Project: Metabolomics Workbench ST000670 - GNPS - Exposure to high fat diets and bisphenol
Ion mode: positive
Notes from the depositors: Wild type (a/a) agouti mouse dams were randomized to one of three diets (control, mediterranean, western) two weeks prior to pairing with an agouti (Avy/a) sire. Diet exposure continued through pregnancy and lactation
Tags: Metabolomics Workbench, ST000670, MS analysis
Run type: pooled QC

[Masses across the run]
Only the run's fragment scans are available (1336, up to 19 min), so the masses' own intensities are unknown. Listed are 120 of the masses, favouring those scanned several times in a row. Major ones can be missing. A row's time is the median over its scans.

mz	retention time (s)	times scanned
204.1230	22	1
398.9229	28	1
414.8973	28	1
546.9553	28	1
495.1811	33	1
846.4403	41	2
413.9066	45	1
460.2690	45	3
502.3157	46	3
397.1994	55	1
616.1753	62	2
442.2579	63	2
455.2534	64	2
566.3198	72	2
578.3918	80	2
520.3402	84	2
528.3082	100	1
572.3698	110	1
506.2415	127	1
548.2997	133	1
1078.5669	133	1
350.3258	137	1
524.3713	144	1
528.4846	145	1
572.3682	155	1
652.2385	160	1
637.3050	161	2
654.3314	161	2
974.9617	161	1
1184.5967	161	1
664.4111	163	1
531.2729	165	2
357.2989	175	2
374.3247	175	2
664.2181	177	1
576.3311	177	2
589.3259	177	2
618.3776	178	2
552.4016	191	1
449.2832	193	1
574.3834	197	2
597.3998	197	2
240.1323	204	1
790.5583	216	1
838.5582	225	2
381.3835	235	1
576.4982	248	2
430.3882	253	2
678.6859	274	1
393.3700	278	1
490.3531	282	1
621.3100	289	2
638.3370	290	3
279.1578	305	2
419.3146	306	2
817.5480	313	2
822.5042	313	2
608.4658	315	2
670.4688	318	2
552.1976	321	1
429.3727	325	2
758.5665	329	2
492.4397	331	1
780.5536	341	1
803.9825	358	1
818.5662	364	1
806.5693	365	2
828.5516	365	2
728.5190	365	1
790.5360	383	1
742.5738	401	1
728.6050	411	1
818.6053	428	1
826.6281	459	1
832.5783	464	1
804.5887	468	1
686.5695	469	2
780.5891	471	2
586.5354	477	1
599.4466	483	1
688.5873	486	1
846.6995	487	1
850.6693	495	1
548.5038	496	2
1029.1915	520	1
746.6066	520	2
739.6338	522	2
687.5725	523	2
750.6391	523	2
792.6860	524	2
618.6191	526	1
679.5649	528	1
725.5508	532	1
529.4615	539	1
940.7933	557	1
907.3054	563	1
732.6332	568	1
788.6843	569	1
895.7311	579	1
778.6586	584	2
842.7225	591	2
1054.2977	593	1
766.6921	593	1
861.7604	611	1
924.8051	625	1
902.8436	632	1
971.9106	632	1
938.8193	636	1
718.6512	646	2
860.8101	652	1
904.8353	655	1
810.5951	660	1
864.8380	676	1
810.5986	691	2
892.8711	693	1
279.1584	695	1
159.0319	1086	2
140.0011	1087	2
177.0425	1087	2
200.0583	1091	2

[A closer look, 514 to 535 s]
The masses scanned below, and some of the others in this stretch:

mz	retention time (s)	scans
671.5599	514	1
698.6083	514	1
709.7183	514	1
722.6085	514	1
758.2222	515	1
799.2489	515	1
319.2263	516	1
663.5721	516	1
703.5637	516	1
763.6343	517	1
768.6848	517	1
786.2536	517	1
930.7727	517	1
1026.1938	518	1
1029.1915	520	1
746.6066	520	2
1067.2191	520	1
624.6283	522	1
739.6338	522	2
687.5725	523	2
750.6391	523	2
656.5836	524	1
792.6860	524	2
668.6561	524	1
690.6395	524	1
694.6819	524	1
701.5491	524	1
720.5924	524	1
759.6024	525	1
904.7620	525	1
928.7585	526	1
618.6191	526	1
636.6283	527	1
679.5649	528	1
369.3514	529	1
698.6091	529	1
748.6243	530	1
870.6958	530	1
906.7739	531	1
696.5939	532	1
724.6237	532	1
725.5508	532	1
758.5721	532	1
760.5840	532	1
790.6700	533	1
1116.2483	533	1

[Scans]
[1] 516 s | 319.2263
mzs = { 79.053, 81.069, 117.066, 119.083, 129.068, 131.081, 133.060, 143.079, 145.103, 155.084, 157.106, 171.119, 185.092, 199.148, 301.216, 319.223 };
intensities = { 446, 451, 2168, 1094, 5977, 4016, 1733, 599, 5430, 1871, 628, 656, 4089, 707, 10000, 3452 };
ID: Ion formula C20H31O3+; adduct and structure open. Much of the strong signal is not assigned to this ion.

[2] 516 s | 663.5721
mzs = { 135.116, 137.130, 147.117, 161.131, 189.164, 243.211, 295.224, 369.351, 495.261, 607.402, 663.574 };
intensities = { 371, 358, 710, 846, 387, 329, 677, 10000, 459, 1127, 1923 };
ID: Ion C45H75O3+, likely [M+H]+ of C45H74O3; structure open. Class: Steroids and steroid derivatives.
Ranked candidates for C45H74O3 [M+H]+:
- CCCCCc1oc(CCCCCCC(=O)OC2CCC3(C)C(=CCC4C3CCC3(C)C(C(C)CCCC(C)C)CCC43)C2)c(C)c1C 0.14
- none of these 0.86
Peak assignments:
- 663.574: precursor
- 369.351: C27H45+
- 161.131: C12H17+
- 147.117: C11H15+

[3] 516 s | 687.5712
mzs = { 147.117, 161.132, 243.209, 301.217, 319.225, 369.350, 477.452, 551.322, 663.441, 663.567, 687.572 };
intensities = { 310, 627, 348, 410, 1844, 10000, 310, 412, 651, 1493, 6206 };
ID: Ion C47H75O3+, likely [M+H]+ of C47H74O3; structure open. Class: Steroids and steroid derivatives. A better scan would help confirm this.
Ranked candidates for C47H74O3 [M+H]+:
- CCC(CCCC(CC)C(=O)CC(=O)OC1CCC2(C)C(=CCC3C2CCC2(C)C(C(C)CCCC(C)C)CCC32)C1)CCc1ccccc1 0.10
- CCC=CCC=CCC=CCC=CCC=CCC(CC(=O)O)OC1CCC2(C)C(=CCC3C2CCC2(C)C(C(C)CCCC(C)C)CCC32)C1 0.03
- none of these 0.87
Peak assignments:
- 687.572: precursor
- 369.350: C27H45+
- 319.225: C20H31O3+
- 301.217: C20H29O2+
- 161.132: C12H17+

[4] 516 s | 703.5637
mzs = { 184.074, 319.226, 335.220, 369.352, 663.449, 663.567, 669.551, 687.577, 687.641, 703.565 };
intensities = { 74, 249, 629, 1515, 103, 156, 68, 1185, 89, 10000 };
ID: Tentatively the lipid CE 18:2;O2 (C45H76O4, [M+Na]+).
Peak assignments:
- 703.565: precursor
- 369.352: C27H45+

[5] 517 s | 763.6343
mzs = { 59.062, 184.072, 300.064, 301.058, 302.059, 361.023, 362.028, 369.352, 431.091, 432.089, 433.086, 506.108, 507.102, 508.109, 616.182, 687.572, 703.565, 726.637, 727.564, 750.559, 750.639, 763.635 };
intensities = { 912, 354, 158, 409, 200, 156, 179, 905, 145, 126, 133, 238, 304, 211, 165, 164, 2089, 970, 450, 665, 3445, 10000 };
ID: Ion formula probably C49H83N2O4+. This ion alone may not settle the call.

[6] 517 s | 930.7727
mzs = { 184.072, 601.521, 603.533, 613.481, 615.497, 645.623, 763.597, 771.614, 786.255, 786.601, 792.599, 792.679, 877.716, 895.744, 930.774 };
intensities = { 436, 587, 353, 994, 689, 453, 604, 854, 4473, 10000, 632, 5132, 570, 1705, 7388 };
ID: Ion C57H104NO8+, likely [M+NH4]+ of C57H100O8; structure open. Class: Glycerolipids. A better scan would help confirm this.
Peak assignments:
- 930.774: precursor
- 895.744: C57H99O7+ (loss of H2O + NH3)
- 792.679: C49H92O7+•
- 786.601: C48H82O8+•
- 771.614: C48H83O7+ (loss of C9H21NO)
- 615.497: C39H67O5+
- 613.481: C39H65O5+
- 601.521: C39H69O4+

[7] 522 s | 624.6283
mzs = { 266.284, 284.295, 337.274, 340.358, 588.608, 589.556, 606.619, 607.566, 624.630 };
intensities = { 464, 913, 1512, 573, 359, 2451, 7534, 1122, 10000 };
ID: Tentatively the lipid Cer 40:0;O2 (C40H81NO3, [M+H]+).
Peak assignments:
- 606.619: C40H80NO2+ (loss of H2O)
- 588.608: C40H78NO+ (loss of 2 H2O)
- 340.358: C22H46NO+
- 284.295: C18H38NO+
- 266.284: C18H36N+

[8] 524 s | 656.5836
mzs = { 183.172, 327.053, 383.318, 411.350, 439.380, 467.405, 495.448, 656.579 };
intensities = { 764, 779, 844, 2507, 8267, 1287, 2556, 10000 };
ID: Lipid: TG 36:0 (C39H74O6, [M+NH4]+).
Peak assignments:
- 656.579: precursor
- 439.380: C27H51O4+
- 383.318: C23H43O4+

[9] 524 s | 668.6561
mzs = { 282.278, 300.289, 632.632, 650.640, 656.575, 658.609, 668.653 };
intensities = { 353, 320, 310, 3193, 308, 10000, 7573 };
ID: Ion formula C42H86NO4+; adduct and structure open.

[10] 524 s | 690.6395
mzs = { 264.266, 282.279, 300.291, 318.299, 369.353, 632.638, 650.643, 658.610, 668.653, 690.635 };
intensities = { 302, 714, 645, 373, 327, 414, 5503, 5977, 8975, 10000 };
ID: Ion formula C42H85NNaO4+; adduct and structure open. Class: Sphingolipids. This ion alone may not settle the call.
Peak assignments:
- 690.635: precursor
- 658.610: C41H81NNaO3+ (loss of CH4O)
- 650.643: C42H84NO3+ (loss of HNaO)
- 632.638: C42H82NO2+
- 318.299: C18H40NO3+
- 300.291: C18H38NO2+
- 282.279: C18H36NO+

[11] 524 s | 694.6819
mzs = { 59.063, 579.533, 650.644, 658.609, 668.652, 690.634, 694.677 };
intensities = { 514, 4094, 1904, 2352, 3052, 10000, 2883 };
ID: Reads as inorganic or metal-containing ion.

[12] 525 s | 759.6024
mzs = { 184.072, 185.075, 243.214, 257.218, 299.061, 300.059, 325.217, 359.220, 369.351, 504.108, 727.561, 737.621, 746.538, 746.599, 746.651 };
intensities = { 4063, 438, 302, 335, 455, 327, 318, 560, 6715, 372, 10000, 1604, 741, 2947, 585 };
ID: Ion formula probably C42H84N2O7P+.

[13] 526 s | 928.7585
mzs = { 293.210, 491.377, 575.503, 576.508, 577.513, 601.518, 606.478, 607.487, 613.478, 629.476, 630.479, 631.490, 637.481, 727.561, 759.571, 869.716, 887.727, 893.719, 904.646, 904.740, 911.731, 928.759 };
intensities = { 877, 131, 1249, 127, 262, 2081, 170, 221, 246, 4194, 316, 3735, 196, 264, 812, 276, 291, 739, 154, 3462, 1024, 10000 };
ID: Ion C57H102NO8+, likely [M+NH4]+ of C57H98O8; structure open. Class: Glycerolipids.
Peak assignments:
- 928.759: precursor
- 911.731: C57H99O8+ (loss of NH3)
- 893.719: C57H97O7+ (loss of H2O + NH3)
- 887.727: C55H99O8+ (loss of C2H3N)
- 869.716: C55H97O7+ (loss of C2H5NO)
- 759.571: C46H79O8+ (loss of C11H23N)
- 631.490: C39H67O6+
- 629.476: C39H65O6+
- 613.478: C39H65O5+
- 601.518: C39H69O4+
- 575.503: C37H67O4+
- 293.210: C18H29O3+

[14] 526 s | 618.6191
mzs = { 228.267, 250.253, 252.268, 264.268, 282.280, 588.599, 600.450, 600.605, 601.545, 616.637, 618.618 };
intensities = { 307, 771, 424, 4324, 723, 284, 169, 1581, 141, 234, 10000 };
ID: Ion formula C41H80NO2+; adduct and structure open. Class: Sphingolipids.
Peak assignments:
- 618.618: precursor
- 600.605: C41H78NO+ (loss of H2O)
- 282.280: C18H36NO+
- 264.268: C18H34N+
- 252.268: C17H34N+
- 250.253: C17H32N+
- 228.267: C15H34N+

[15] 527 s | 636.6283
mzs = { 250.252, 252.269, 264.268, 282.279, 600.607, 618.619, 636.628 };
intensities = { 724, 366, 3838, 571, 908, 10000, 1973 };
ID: Lipid: Cer 18:1;O2/23:0 (C41H81NO3, [M+H]+).
Peak assignments:
- 636.628: precursor
- 618.619: C41H80NO2+ (loss of H2O)
- 600.607: C41H78NO+ (loss of 2 H2O)
- 282.279: C18H36NO+
- 264.268: C18H34N+
- 250.252: C17H32N+

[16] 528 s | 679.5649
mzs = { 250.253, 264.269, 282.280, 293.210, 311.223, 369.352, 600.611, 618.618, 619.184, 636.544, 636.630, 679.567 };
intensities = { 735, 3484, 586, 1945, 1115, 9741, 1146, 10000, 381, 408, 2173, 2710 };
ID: Ion formula C45H75O4+; adduct and structure open. Much of the strong signal is not assigned to this ion.

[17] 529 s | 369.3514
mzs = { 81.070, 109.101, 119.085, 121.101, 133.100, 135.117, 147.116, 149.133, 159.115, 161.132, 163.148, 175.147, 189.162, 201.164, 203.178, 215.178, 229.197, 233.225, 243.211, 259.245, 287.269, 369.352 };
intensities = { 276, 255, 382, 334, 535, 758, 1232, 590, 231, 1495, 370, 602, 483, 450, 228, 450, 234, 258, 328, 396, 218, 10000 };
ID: Ion formula C27H45+; adduct and structure open. Class: Steroids and steroid derivatives. May be an in-source fragment.
Peak assignments:
- 369.352: precursor
- 243.211: C18H27+ (loss of C9H18)
- 233.225: C17H29+ (loss of C10H16)
- 229.197: C17H25+ (loss of C10H20)
- 215.178: C16H23+ (loss of C11H22)
- 203.178: C15H23+ (loss of C12H22)
- 201.164: C15H21+ (loss of C12H24)
- 175.147: C13H19+ (loss of C14H26)
- 163.148: C12H19+
- 161.132: C12H17+
- 149.133: C11H17+
- 147.116: C11H15+
- 135.117: C10H15+
- 133.100: C10H13+
- 121.101: C9H13+
- 119.085: C9H11+
- 109.101: C8H13+
- 81.070: C6H9+

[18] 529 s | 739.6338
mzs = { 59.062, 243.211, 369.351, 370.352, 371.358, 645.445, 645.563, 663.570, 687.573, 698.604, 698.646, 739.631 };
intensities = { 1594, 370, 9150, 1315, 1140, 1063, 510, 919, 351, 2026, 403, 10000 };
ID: Ion formula probably C47H83N2O4+. This ion alone may not settle the call.
Peak assignments:
- 739.631: precursor
- 698.604: C45H80NO4+ (loss of C2H3N)
- 663.570: C45H75O3+ (loss of C2H8N2O)
- 645.563: C45H73O2+
- 369.351: C27H45+
- 243.211: C18H27+

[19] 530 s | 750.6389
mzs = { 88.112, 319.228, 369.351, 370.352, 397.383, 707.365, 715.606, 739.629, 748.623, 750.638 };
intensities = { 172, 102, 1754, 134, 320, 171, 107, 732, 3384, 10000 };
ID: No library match. Candidate ion formulas, none certain: C49H84NO4+ 0.39. By mass alone: 88.112 C5H14N+.

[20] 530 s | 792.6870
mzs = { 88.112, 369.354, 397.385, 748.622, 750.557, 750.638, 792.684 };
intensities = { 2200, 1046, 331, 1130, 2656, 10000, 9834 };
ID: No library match. No confident formula. Losses from the precursor: C3H6 to 750.638. By mass alone: 88.112 C5H14N+.

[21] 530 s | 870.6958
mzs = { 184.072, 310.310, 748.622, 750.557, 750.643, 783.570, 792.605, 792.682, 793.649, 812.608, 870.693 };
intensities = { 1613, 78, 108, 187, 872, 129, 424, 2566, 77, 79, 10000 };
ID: [M+H]+ of PC 42:2, C50H96NO8P (rule-based lipid annotation). Sum composition; the individual chains are not resolved.
Peak assignments:
- 870.693: precursor
- 792.605: C47H85O7P+•
- 750.643: C49H84NO4+
- 184.072: C5H15NO4P+

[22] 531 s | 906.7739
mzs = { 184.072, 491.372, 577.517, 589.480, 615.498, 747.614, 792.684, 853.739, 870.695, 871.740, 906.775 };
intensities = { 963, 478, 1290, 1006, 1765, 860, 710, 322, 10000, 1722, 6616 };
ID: Ion formula C55H104NO8+; adduct and structure open. A better scan would help confirm this. Much of the strong signal is not assigned to this ion.

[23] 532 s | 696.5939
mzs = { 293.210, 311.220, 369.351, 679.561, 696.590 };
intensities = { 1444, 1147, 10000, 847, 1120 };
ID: Ion C45H78NO4+, likely [M+NH4]+ of C45H74O4; structure open. Class: Steroids and steroid derivatives.
Peak assignments:
- 696.590: precursor
- 679.561: C45H75O4+ (loss of NH3)
- 369.351: C27H45+
- 311.220: C18H31O4+
- 293.210: C18H29O3+

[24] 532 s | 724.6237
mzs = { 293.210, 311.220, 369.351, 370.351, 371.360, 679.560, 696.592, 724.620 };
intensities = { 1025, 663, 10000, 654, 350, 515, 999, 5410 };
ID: Ion formula probably C47H82NO4+. Class: Steroids and steroid derivatives. A better scan would help confirm this.
Peak assignments:
- 724.620: precursor
- 696.592: C45H78NO4+ (loss of C2H4)
- 369.351: C27H45+
- 311.220: C18H31O4+
- 293.210: C18H29O3+

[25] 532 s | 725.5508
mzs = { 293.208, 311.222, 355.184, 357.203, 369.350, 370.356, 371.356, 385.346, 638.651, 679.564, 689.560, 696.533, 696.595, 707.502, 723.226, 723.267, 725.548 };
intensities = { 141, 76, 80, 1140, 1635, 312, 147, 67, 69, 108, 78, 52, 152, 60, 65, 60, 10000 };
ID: [M+Na]+ of C47H74O4; best candidate, uncertain: CCCCCC(O)C=CC1C(=O)C=CC1CC=CCCCC(=O)OC1CCC2(C)C(=CCC3C2CCC2(C)C(C(C)CCCC(C)C)CCC32)C1.
Ranked candidates for C47H74O4 [M+Na]+:
- CCCCCC(O)C=CC1C(=O)C=CC1CC=CCCCC(=O)OC1CCC2(C)C(=CCC3C2CCC2(C)C(C(C)CCCC(C)C)CCC32)C1 0.67
- none of these 0.33
Peak assignments:
- 725.548: precursor
- 311.222: C18H31O4+
- 293.208: C16H30NaO3+

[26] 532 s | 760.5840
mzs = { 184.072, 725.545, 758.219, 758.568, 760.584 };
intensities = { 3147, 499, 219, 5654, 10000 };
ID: PC 34:1, C42H82NO8P, [M+H]+; phosphatidylcholine by its class-specific fragments.
Peak assignments:
- 760.584: precursor
- 725.545: C42H78O7P+ (loss of H2O + NH3)
- 184.072: C5H15NO4P+

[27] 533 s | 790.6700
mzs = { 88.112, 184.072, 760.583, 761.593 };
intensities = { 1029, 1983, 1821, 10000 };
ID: Ion formula probably C45H93NO7P+.

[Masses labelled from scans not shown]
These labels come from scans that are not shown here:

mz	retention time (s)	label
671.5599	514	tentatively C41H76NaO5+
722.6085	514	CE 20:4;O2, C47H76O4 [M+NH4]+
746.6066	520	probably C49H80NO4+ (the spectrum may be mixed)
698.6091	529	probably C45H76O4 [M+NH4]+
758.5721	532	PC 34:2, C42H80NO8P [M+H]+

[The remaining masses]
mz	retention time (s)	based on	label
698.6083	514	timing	probably [M+NH4]+ of the molecule that gives 703.5637 (tentatively CE 18:2;O2)
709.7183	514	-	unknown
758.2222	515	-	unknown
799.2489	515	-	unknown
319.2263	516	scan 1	probably C20H31O3+ (the spectrum may be mixed)
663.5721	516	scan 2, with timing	probably [M+H-H2O]+ of the molecule that gives 703.5637 (tentatively CE 18:2;O2)
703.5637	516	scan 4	tentatively CE 18:2;O2, C45H76O4 [M+Na]+
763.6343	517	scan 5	tentatively C49H83N2O4+
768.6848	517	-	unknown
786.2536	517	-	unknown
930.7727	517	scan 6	probably C57H100O8 [M+NH4]+
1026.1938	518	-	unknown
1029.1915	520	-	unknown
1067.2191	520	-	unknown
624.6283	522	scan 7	tentatively Cer 40:0;O2, C40H81NO3 [M+H]+
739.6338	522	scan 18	tentatively C47H83N2O4+
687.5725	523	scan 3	probably C47H74O3 [M+H]+
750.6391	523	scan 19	unknown
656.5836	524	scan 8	TG 36:0, C39H74O6 [M+NH4]+
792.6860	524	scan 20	unknown
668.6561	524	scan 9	probably C42H86NO4+
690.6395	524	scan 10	probably C42H85NNaO4+
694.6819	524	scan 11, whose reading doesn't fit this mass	unknown
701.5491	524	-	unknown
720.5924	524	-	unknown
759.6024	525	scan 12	tentatively C42H84N2O7P+
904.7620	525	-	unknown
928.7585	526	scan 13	probably C57H98O8 [M+NH4]+
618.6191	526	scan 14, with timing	probably [M+H-H2O]+ of the molecule that gives 636.6283 (Cer 18:1;O2/23:0)
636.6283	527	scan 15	Cer 18:1;O2/23:0, C41H81NO3 [M+H]+
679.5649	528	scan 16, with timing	probably [M+H]+ of the molecule that gives 696.5939 (C45H74O4)
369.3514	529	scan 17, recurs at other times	C27H45+ (perhaps background, or a peak's tail)
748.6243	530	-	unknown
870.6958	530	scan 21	PC 42:2, C50H96NO8P [M+H]+
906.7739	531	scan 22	probably C55H104NO8+ (the spectrum may be mixed)
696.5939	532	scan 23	probably C45H74O4 [M+NH4]+
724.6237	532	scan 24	tentatively C47H82NO4+
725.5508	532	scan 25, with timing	tentatively CCCCCC(O)C=CC1C(=O)C=CC1CC=CCCCC(=O)OC1CCC2(C)C(=CCC3C2CCC2(C)C(C(C)CCCC(C)C)CCC32)C1, C47H74O4 [M+Na]+, though it may just be [M+2Na-H]+ of the molecule that gives 698.6091 (C45H76O4)
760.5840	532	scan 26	PC 34:1, C42H82NO8P [M+H]+
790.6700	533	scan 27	tentatively C45H93NO7P+
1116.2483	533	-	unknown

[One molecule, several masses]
- At 516 s, 3 masses probably come from one molecule, tentatively CE 18:2;O2 (C45H76O4): 703.5637 [M+Na]+, 698.6083 [M+NH4]+ and 663.5721 [M+H-H2O]+.
- At 527 s, 2 masses probably come from one molecule, Cer 18:1;O2/23:0 (C41H81NO3): 636.6283 [M+H]+ and 618.6191 [M+H-H2O]+.
- At 532 s, 2 masses probably come from one molecule, C45H74O4: 696.5939 [M+NH4]+ and 679.5649 [M+H]+.